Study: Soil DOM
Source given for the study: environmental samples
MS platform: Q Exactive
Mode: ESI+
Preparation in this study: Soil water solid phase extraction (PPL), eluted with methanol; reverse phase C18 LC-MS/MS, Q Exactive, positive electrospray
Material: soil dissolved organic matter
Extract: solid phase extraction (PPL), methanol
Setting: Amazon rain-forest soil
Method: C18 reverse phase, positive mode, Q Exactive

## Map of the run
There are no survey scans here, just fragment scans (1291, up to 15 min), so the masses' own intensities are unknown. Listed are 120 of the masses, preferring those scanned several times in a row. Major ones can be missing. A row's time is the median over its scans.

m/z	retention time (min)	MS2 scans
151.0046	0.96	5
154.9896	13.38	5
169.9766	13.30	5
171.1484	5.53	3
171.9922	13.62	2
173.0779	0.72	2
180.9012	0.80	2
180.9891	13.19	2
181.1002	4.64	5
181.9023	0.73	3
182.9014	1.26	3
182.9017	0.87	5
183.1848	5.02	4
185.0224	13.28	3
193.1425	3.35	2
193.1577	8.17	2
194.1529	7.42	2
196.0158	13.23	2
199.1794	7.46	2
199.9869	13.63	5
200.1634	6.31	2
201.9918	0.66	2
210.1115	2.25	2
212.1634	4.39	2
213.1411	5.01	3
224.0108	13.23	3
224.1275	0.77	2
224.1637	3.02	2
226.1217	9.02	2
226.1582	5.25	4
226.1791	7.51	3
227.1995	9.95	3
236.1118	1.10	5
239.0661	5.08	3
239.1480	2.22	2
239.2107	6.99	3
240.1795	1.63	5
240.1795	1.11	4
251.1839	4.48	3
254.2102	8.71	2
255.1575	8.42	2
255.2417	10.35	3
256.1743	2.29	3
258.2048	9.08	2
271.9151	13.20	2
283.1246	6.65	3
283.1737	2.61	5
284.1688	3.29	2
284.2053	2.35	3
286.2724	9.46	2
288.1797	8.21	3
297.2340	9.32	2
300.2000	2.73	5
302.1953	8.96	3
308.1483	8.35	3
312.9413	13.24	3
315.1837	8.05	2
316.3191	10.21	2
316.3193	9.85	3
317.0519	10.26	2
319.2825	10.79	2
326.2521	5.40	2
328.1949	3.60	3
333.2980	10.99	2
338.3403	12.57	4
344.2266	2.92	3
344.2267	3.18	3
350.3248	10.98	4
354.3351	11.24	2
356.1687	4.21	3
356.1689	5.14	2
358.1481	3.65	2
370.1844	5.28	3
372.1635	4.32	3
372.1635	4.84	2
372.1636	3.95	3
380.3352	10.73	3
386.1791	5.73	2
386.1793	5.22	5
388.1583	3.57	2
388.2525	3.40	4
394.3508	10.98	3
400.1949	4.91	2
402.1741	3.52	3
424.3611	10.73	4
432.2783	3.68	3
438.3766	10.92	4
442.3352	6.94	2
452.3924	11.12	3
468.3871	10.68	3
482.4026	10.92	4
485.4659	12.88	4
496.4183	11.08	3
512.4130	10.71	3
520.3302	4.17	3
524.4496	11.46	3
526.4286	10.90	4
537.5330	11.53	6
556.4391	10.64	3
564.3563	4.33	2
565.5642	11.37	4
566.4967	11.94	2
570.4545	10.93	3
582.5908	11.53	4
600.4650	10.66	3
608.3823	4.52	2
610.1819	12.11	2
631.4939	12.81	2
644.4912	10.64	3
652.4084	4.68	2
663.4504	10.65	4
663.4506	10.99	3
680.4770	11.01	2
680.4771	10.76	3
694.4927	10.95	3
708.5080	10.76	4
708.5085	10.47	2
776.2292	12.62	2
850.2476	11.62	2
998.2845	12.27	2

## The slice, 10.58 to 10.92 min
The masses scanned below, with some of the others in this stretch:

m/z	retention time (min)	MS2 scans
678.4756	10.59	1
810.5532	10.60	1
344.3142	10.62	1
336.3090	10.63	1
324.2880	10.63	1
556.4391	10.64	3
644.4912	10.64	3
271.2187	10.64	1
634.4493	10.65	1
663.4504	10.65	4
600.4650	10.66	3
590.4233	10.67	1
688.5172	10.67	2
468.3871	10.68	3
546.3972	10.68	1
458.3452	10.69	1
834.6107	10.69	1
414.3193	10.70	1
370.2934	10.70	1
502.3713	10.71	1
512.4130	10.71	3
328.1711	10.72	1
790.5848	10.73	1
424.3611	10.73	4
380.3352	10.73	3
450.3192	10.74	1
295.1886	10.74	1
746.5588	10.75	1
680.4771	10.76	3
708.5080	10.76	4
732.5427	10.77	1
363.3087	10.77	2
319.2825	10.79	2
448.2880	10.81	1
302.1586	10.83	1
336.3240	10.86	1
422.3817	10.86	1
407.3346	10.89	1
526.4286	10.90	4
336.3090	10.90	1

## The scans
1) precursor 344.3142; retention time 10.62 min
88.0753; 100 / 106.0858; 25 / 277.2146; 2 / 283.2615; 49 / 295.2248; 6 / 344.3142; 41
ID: [M+H]+ of C20H41NO3; a weak lead is N,N-bis(2-hydroxyethyl)hexadecanamide, CCCCCCCCCCCCCCCC(=O)N(CCO)CCO or something close to it. Estimated probability 0.64. Class: Fatty Acyls.
Peak formulas, by exact mass: 88.0753 C4H10NO+ | 106.0858 C4H12NO2+ | 283.2615 C18H35O2+ (loss of C2H7NO) | 344.3142 C20H42NO3+ (precursor)

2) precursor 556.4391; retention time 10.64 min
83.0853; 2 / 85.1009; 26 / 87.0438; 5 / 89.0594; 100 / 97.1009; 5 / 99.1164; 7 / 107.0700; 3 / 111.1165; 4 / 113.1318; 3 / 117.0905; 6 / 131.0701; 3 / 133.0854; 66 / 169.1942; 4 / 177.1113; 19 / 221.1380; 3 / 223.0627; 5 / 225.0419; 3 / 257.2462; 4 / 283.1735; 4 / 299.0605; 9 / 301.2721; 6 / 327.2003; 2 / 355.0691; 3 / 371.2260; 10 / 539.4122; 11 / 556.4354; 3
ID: [M+NH4]+ of C28H58O9; a weak lead is Octaethylene glycol monododecyl ether, CCCCCCCCCCCCOCCOCCOCCOCCOCCOCCOCCOCCO or something close to it. Estimated probability 0.58. Class: Organooxygen compounds.
Peak formulas, by exact mass: 85.1009 C6H13+ | 87.0438 C4H7O2+ | 89.0594 C4H9O2+ | 97.1009 C7H13+ | 99.1164 C7H15+ | 117.0905 C6H13O2+ | 133.0854 C6H13O3+ | 169.1942 C12H25+ | 177.1113 C8H17O4+ | 301.2721 C18H37O3+ | 371.2260 C16H35O9+ (loss of C12H27N) | 539.4122 C28H59O9+ (loss of NH3) | 556.4354 C28H62NO9+ (precursor)

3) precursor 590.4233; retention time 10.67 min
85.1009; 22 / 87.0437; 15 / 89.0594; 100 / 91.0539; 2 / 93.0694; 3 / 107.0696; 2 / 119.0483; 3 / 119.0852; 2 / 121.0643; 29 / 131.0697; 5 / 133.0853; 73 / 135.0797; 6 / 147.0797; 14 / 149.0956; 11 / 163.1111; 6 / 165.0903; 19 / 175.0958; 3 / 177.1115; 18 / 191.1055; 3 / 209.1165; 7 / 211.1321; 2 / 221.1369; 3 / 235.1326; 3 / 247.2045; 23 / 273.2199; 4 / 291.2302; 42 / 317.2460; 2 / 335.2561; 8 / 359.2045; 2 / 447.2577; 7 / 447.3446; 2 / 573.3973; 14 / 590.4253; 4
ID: [M+NH4]+ of C31H56O9; a weak lead is CCCCCCCCCc1ccc(OCCOCCOCCOCCOCCOCCOCCOCCO)cc1 or something close to it. Estimated probability 0.52. Class: Phenol ethers.
Peak formulas, by exact mass: 85.1009 C6H13+ | 87.0437 C4H7O2+ | 121.0643 C8H9O+ | 131.0697 C6H11O3+ | 135.0797 C9H11O+ | 147.0797 C10H11O+ | 149.0956 C10H13O+ | 163.1111 C11H15O+ | 165.0903 C10H13O2+ | 209.1165 C12H17O3+ | 247.2045 C17H27O+ | 291.2302 C19H31O2+ | 447.2577 C22H39O9+ (loss of C9H21N) | 573.3973 C31H57O9+ (loss of NH3) | 590.4253 C31H60NO9+ (precursor)
Possible structures for C31H56O9 [M+NH4]+ (probability): CCCCCCCCCc1ccc(OCCOCCOCCOCCOCCOCCOCCOCCO)cc1 0.30 | CCCCCCC(C)(C)c1ccc(OCCOCCOCCOCCOCCOCCOCCOCCO)cc1 0.20 | none of these 0.50

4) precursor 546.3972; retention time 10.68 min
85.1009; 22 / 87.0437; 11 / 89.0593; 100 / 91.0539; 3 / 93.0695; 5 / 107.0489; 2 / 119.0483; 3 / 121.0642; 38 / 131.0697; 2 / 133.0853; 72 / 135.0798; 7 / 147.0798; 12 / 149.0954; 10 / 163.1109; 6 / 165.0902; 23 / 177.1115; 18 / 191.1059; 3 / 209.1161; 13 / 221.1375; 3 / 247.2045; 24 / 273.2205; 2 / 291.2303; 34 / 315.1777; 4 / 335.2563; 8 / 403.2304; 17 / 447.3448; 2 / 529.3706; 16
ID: [M+NH4]+ of C29H52O8; a weak lead is CCCCCCCCCc1ccc(OCCOCCOCCOCCOCCOCCOCCO)cc1 or something close to it. Estimated probability 0.52. Class: Benzene and substituted derivatives.
Peak formulas, by exact mass: 85.1009 C6H13+ | 87.0437 C4H7O2+ | 93.0695 C7H9+ | 121.0642 C8H9O+ | 135.0798 C9H11O+ | 147.0798 C10H11O+ | 149.0954 C10H13O+ | 163.1109 C11H15O+ | 165.0902 C10H13O2+ | 209.1161 C12H17O3+ | 247.2045 C17H27O+ | 291.2303 C19H31O2+ | 403.2304 C20H35O8+ (loss of C9H21N) | 529.3706 C29H53O8+ (loss of NH3)
Possible structures for C29H52O8 [M+NH4]+ (probability): CCCCCCCCCc1ccc(OCCOCCOCCOCCOCCOCCOCCO)cc1 0.22 | CCCCCCC(C)(C)c1ccc(OCCOCCOCCOCCOCCOCCOCCO)cc1 0.18 | none of these 0.60

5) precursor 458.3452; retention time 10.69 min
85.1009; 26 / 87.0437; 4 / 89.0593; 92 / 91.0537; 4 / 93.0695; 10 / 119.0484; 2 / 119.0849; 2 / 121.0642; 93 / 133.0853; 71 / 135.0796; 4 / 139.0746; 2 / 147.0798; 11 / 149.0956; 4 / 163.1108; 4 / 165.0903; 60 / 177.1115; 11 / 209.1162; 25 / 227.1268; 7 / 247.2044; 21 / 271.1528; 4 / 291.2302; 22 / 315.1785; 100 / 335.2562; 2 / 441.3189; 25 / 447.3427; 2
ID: C25H48NO6+; most likely C25H44O6 as [M+NH4]+. No structure assigned. Estimated probability 1.00. Class: Benzene and substituted derivatives.
Peak formulas, by exact mass: 85.1009 C6H13+ | 87.0437 C4H7O2+ | 91.0537 C7H7+ | 93.0695 C7H9+ | 121.0642 C8H9O+ | 147.0798 C10H11O+ | 163.1108 C11H15O+ | 165.0903 C10H13O2+ | 209.1162 C12H17O3+ | 227.1268 C12H19O4+ | 247.2044 C17H27O+ | 271.1528 C14H23O5+ (loss of C11H25NO) | 315.1785 C16H27O6+ (loss of C9H21N) | 441.3189 C25H45O6+ (loss of NH3)
Possible structures for C25H44O6 [M+NH4]+ (probability): CCCCCCC(C)(C)c1ccc(OCCOCCOCCOCCOCCO)cc1 0.28 | CCCCCCCCCc1ccc(OCCOCCOCCOCCOCCO)cc1 0.14 | none of these 0.58

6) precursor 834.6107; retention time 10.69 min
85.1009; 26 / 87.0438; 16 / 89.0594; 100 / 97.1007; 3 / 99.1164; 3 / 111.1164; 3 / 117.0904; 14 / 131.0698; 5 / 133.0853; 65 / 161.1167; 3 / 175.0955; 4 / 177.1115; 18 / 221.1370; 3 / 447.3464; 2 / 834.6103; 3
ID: [M+NH4]+ of C41H84O15; a weak lead is CCCCCCCCCCCCCOCCOCCOCCOCCOCCOCCOCCOCCOCCOCCOCCOCCOCCOCCO or something close to it. Estimated probability 0.51. Class: Organooxygen compounds.
Peak formulas, by exact mass: 85.1009 C6H13+ | 87.0438 C4H7O2+ | 89.0594 C4H9O2+ | 117.0904 C6H13O2+ | 131.0698 C6H11O3+ | 133.0853 C6H13O3+ | 177.1115 C8H17O4+ | 834.6103 C41H88NO15+ (precursor)
Possible structures for C41H84O15 [M+NH4]+ (probability): CCCCCCCCCCCCCOCCOCCOCCOCCOCCOCCOCCOCCOCCOCCOCCOCCOCCOCCO 0.37 | CC(C)CCCCCCCCCCOCCOCCOCCOCCOCCOCCOCCOCCOCCOCCOCCOCCOCCOCCO 0.05 | none of these 0.58

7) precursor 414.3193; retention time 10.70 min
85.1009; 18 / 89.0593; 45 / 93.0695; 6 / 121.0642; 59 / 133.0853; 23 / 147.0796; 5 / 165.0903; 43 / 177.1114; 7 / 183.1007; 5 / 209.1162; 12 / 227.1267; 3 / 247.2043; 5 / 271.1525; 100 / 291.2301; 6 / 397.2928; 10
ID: C23H44NO5+; most likely C23H40O5 as [M+NH4]+. No structure assigned. Estimated probability 1.00.
Peak formulas, by exact mass: 85.1009 C6H13+ | 93.0695 C7H9+ | 121.0642 C8H9O+ | 147.0796 C10H11O+ | 165.0903 C10H13O2+ | 183.1007 C10H15O3+ | 209.1162 C12H17O3+ | 271.1525 C14H23O5+ (loss of C9H21N) | 397.2928 C23H41O5+ (loss of NH3)

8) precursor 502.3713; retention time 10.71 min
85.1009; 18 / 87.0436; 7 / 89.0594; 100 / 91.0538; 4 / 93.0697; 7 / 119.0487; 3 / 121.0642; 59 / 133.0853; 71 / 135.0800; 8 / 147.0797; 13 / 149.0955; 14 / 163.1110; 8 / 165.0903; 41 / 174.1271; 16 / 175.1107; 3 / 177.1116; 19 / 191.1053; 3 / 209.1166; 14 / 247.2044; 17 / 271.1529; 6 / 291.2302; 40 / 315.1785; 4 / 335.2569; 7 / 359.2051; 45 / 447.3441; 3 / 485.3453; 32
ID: C27H52NO7+; most likely C27H48O7 as [M+NH4]+. No structure assigned. Estimated probability 1.00. Class: Benzene and substituted derivatives.
Peak formulas, by exact mass: 85.1009 C6H13+ | 87.0436 C4H7O2+ | 93.0697 C7H9+ | 121.0642 C8H9O+ | 135.0800 C9H11O+ | 147.0797 C10H11O+ | 149.0955 C10H13O+ | 163.1110 C11H15O+ | 165.0903 C10H13O2+ | 174.1271 C12H16N+ | 209.1166 C12H17O3+ | 247.2044 C17H27O+ | 271.1529 C14H23O5+ | 359.2051 C18H31O7+ (loss of C9H21N) | 485.3453 C27H49O7+ (loss of NH3)
Possible structures for C27H48O7 [M+NH4]+ (probability): CCCCCCC(C)(C)c1ccc(OCCOCCOCCOCCOCCOCCO)cc1 0.21 | CCCCCCCCCc1ccc(OCCOCCOCCOCCOCCOCCO)cc1 0.14 | none of these 0.65

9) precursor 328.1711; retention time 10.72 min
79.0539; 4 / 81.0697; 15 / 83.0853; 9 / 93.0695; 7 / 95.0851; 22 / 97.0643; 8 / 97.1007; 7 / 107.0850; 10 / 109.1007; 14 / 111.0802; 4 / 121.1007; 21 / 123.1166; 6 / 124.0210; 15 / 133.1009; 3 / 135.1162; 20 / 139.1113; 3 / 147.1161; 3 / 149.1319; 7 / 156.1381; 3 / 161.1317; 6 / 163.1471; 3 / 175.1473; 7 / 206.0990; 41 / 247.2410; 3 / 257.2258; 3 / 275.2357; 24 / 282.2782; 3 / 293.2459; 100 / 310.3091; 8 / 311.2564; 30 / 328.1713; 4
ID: Fragments with one fitting formula: 161.1317 C12H17+, 149.1319 C11H17+, 135.1162 C10H15+, 123.1166 C9H15+, 121.1007 C9H13+, 109.1007 C8H13+, 107.0850 C8H11+, 97.1007 C7H13+, 97.0643 C6H9O+, 95.0851 C7H11+, 93.0695 C7H9+, 83.0853 C6H11+, 81.0697 C6H9+. Formula: undetermined. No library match.

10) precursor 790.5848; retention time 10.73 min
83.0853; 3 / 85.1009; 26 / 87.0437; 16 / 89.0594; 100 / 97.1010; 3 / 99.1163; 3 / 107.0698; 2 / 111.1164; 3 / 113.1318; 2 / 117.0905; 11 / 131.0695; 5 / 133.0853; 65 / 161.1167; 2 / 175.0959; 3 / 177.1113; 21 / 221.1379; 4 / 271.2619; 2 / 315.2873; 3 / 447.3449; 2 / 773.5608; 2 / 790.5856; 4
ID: C39H84NO14+; most likely C39H80O14 as [M+NH4]+. No structure assigned. Estimated probability 0.84.
Peak formulas, by exact mass: 85.1009 C6H13+ | 87.0437 C4H7O2+ | 89.0594 C4H9O2+ | 117.0905 C6H13O2+ | 131.0695 C6H11O3+ | 133.0853 C6H13O3+ | 177.1113 C8H17O4+ | 790.5856 C39H84NO14+ (precursor)
Possible structures for C39H80O14 [M+NH4]+ (probability): CCCCCCCCCCCCCOCCOCCOCCOCCOCCOCCOCCOCCOCCOCCOCCOCCOCCO 0.45 | CC(C)CCCCCCCCCCOCCOCCOCCOCCOCCOCCOCCOCCOCCOCCOCCOCCOCCO 0.05 | none of these 0.50

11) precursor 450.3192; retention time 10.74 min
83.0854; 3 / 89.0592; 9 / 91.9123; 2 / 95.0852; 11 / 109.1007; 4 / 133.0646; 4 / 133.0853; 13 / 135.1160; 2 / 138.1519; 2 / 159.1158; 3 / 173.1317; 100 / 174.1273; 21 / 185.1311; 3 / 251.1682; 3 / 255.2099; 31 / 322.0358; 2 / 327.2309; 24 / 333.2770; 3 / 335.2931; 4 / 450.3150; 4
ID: Composition C26H44NO5+; not identified further. Estimated probability 1.00. Class: Prenol lipids.
Peak formulas, by exact mass: 95.0852 C7H11+ | 109.1007 C8H13+ | 133.0646 C9H9O+ | 173.1317 C13H17+ | 174.1273 C12H16N+ | 255.2099 C19H27+ (loss of C7H17NO5) | 335.2931 C22H39O2+ (loss of C4H5NO3) | 450.3150 C26H44NO5+ (precursor)

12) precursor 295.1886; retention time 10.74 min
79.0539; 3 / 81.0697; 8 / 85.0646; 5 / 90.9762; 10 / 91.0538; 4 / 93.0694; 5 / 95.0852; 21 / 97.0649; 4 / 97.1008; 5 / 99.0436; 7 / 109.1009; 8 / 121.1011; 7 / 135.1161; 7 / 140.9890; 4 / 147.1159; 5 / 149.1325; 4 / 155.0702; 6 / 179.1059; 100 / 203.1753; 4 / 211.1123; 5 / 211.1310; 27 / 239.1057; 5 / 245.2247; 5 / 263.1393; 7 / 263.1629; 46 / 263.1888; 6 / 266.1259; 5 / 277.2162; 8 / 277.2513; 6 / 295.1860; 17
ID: C17H27O4+; most likely C17H26O4 as [M+H]+. No structure assigned. This scan alone may not settle the call. Estimated probability 0.85.
Peak formulas, by exact mass: 81.0697 C6H9+ | 85.0646 C5H9O+ | 91.0538 C7H7+ | 93.0694 C7H9+ | 95.0852 C7H11+ | 97.0649 C6H9O+ (loss of C11H18O3) | 97.1008 C7H13+ (loss of C10H14O4) | 99.0436 C5H7O2+ (loss of C12H20O2) | 109.1009 C8H13+ (loss of C9H14O4) | 121.1011 C9H13+ (loss of C8H14O4) | 135.1161 C10H15+ (loss of C7H12O4) | 147.1159 C11H15+ (loss of C6H12O4) | 149.1325 C11H17+ (loss of C6H10O4) | 155.0702 C8H11O3+ (loss of C9H16O) | 179.1059 C11H15O2+ (loss of C6H12O2) | 263.1629 C16H23O3+ (loss of CH4O) | 295.1860 C17H27O4+ (precursor)

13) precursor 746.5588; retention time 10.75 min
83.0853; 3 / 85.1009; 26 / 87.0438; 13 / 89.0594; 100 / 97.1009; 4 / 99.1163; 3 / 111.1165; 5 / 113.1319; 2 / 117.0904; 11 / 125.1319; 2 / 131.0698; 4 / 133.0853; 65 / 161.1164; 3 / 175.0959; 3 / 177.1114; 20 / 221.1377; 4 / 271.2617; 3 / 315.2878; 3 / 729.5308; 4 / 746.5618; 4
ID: [M+NH4]+ of C37H76O13; a weak lead is CCCCCCCCCCCCCOCCOCCOCCOCCOCCOCCOCCOCCOCCOCCOCCOCCO or something close to it. Estimated probability 0.51.
Peak formulas, by exact mass: 85.1009 C6H13+ | 87.0438 C4H7O2+ | 89.0594 C4H9O2+ | 111.1165 C8H15+ | 117.0904 C6H13O2+ | 131.0698 C6H11O3+ | 133.0853 C6H13O3+ | 177.1114 C8H17O4+ | 221.1377 C10H21O5+ | 746.5618 C37H80NO13+ (precursor)
Possible structures for C37H76O13 [M+NH4]+ (probability): CCCCCCCCCCCCCOCCOCCOCCOCCOCCOCCOCCOCCOCCOCCOCCOCCO 0.37 | CC(C)CCCCCCCCCCOCCOCCOCCOCCOCCOCCOCCOCCOCCOCCOCCOCCO 0.04 | none of these 0.59

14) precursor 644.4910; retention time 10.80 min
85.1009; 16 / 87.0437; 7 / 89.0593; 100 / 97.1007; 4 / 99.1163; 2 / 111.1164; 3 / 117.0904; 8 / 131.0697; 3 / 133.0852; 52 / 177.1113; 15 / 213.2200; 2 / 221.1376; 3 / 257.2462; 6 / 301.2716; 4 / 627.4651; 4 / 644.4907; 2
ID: [M+NH4]+ of C32H66O11; a weak lead is CCCCCCCCCCCCOCCOCCOCCOCCOCCOCCOCCOCCOCCOCCO or something close to it. Estimated probability 0.67. Class: Organooxygen compounds.
Peak formulas, by exact mass: 85.1009 C6H13+ | 87.0437 C4H7O2+ | 89.0593 C4H9O2+ | 97.1007 C7H13+ | 117.0904 C6H13O2+ | 133.0852 C6H13O3+ | 177.1113 C8H17O4+ | 257.2462 C16H33O2+ | 301.2716 C18H37O3+ | 644.4907 C32H70NO11+ (precursor)

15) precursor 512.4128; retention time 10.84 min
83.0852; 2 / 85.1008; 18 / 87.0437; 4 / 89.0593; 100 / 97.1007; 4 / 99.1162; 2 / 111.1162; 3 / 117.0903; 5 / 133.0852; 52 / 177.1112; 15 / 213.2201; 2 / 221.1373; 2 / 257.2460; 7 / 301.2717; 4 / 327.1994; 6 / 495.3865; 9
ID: [M+NH4]+ of C26H54O8; probably Dodecylheptaglycol, CCCCCCCCCCCCOCCOCCOCCOCCOCCOCCOCCO or a near isomer. Estimated probability 0.70. Class: Organooxygen compounds.
Peak formulas, by exact mass: 85.1008 C6H13+ | 89.0593 C4H9O2+ | 97.1007 C7H13+ | 117.0903 C6H13O2+ | 133.0852 C6H13O3+ | 177.1112 C8H17O4+ | 257.2460 C16H33O2+ | 327.1994 C14H31O8+ (loss of C12H27N) | 495.3865 C26H55O8+ (loss of NH3)

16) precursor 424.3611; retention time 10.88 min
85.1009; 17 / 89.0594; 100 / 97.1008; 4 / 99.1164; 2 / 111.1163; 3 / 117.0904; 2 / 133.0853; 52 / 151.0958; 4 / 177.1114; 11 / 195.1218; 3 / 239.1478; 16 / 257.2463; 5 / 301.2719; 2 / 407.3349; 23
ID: [M+NH4]+ of C22H46O6; probably Laureth-5, CCCCCCCCCCCCOCCOCCOCCOCCOCCO or a near isomer. Estimated probability 0.82. Class: Organooxygen compounds.
Peak formulas, by exact mass: 85.1009 C6H13+ | 151.0958 C6H15O4+ | 239.1478 C10H23O6+ (loss of C12H27N) | 407.3349 C22H47O6+ (loss of NH3)

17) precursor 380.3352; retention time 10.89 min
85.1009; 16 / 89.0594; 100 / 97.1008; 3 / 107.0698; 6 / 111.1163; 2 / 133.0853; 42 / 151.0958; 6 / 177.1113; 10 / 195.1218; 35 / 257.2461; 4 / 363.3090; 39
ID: [M+NH4]+ of C20H42O5; probably 3,6,9,12-Tetraoxatetracosan-1-ol, CCCCCCCCCCCCOCCOCCOCCOCCO or a near isomer. Estimated probability 0.83. Class: Organooxygen compounds.
Peak formulas, by exact mass: 85.1009 C6H13+ | 107.0698 C4H11O3+ | 151.0958 C6H15O4+ | 195.1218 C8H19O5+ (loss of C12H27N) | 363.3090 C20H43O5+ (loss of NH3)

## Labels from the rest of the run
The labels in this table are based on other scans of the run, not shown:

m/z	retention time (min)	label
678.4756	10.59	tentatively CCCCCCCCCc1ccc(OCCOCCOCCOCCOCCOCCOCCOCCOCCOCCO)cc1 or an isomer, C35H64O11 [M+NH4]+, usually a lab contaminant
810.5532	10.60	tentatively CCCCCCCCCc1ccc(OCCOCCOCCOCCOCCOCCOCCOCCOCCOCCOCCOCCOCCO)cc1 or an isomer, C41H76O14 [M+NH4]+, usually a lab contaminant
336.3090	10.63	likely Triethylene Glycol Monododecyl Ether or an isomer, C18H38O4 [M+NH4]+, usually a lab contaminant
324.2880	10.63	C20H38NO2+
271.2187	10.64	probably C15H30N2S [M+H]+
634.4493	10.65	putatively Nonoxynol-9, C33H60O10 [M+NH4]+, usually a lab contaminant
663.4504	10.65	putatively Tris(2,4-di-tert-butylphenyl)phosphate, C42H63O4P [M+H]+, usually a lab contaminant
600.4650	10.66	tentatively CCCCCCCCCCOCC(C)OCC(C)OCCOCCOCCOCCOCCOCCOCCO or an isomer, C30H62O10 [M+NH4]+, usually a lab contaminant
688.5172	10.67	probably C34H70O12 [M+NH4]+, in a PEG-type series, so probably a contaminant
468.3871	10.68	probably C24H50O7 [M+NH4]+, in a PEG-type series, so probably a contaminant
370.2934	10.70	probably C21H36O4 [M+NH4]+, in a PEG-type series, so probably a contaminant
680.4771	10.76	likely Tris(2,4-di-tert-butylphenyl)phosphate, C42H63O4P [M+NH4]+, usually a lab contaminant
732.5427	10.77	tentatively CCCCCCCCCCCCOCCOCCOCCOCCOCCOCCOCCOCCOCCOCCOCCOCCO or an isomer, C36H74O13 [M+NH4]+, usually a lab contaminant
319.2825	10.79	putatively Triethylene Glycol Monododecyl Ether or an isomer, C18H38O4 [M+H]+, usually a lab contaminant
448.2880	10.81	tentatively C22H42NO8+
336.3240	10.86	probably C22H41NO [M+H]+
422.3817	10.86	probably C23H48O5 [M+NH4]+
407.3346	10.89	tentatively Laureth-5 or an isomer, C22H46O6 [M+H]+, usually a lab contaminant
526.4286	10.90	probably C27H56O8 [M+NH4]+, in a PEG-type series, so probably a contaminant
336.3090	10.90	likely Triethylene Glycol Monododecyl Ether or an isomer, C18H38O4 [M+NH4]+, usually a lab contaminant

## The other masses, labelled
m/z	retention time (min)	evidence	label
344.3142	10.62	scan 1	tentatively N,N-bis(2-hydroxyethyl)hexadecanamide or an isomer, C20H41NO3 [M+H]+, usually a lab contaminant
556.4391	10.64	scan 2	tentatively Octaethylene glycol monododecyl ether or an isomer, C28H58O9 [M+NH4]+, usually a lab contaminant
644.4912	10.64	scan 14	tentatively CCCCCCCCCCCCOCCOCCOCCOCCOCCOCCOCCOCCOCCOCCO or an isomer, C32H66O11 [M+NH4]+, usually a lab contaminant
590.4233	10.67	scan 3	tentatively CCCCCCCCCc1ccc(OCCOCCOCCOCCOCCOCCOCCOCCO)cc1 or an isomer, C31H56O9 [M+NH4]+, usually a lab contaminant
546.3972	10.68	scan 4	tentatively CCCCCCCCCc1ccc(OCCOCCOCCOCCOCCOCCOCCO)cc1 or an isomer, C29H52O8 [M+NH4]+, usually a lab contaminant
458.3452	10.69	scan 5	probably C25H44O6 [M+NH4]+, in a PEG-type series, so probably a contaminant
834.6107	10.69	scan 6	tentatively CCCCCCCCCCCCCOCCOCCOCCOCCOCCOCCOCCOCCOCCOCCOCCOCCOCCOCCO or an isomer, C41H84O15 [M+NH4]+, usually a lab contaminant
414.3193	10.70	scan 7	probably C23H40O5 [M+NH4]+, in a PEG-type series, so probably a contaminant
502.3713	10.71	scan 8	probably C27H48O7 [M+NH4]+, in a PEG-type series, so probably a contaminant
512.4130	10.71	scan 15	likely Dodecylheptaglycol or an isomer, C26H54O8 [M+NH4]+, usually a lab contaminant
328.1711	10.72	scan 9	not assigned
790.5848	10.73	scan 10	probably C39H80O14 [M+NH4]+
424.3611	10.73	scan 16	likely Laureth-5 or an isomer, C22H46O6 [M+NH4]+, usually a lab contaminant
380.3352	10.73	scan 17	likely 3,6,9,12-Tetraoxatetracosan-1-ol or an isomer, C20H42O5 [M+NH4]+, usually a lab contaminant
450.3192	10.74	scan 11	C26H44NO5+
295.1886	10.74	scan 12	probably C17H26O4 [M+H]+
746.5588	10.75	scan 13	tentatively CCCCCCCCCCCCCOCCOCCOCCOCCOCCOCCOCCOCCOCCOCCOCCOCCO or an isomer, C37H76O13 [M+NH4]+, usually a lab contaminant
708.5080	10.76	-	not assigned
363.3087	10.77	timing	probably [M+H]+ of the molecule that gives 380.3352 (likely 3,6,9,12-Tetraoxatetracosan-1-ol or an isomer), usually a lab contaminant
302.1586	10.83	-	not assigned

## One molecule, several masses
- At 10.73 min, 2 masses probably come from one molecule, likely 3,6,9,12-Tetraoxatetracosan-1-ol or an isomer (C20H42O5), usually a lab contaminant: 380.3352 [M+NH4]+ and 363.3087 [M+H]+.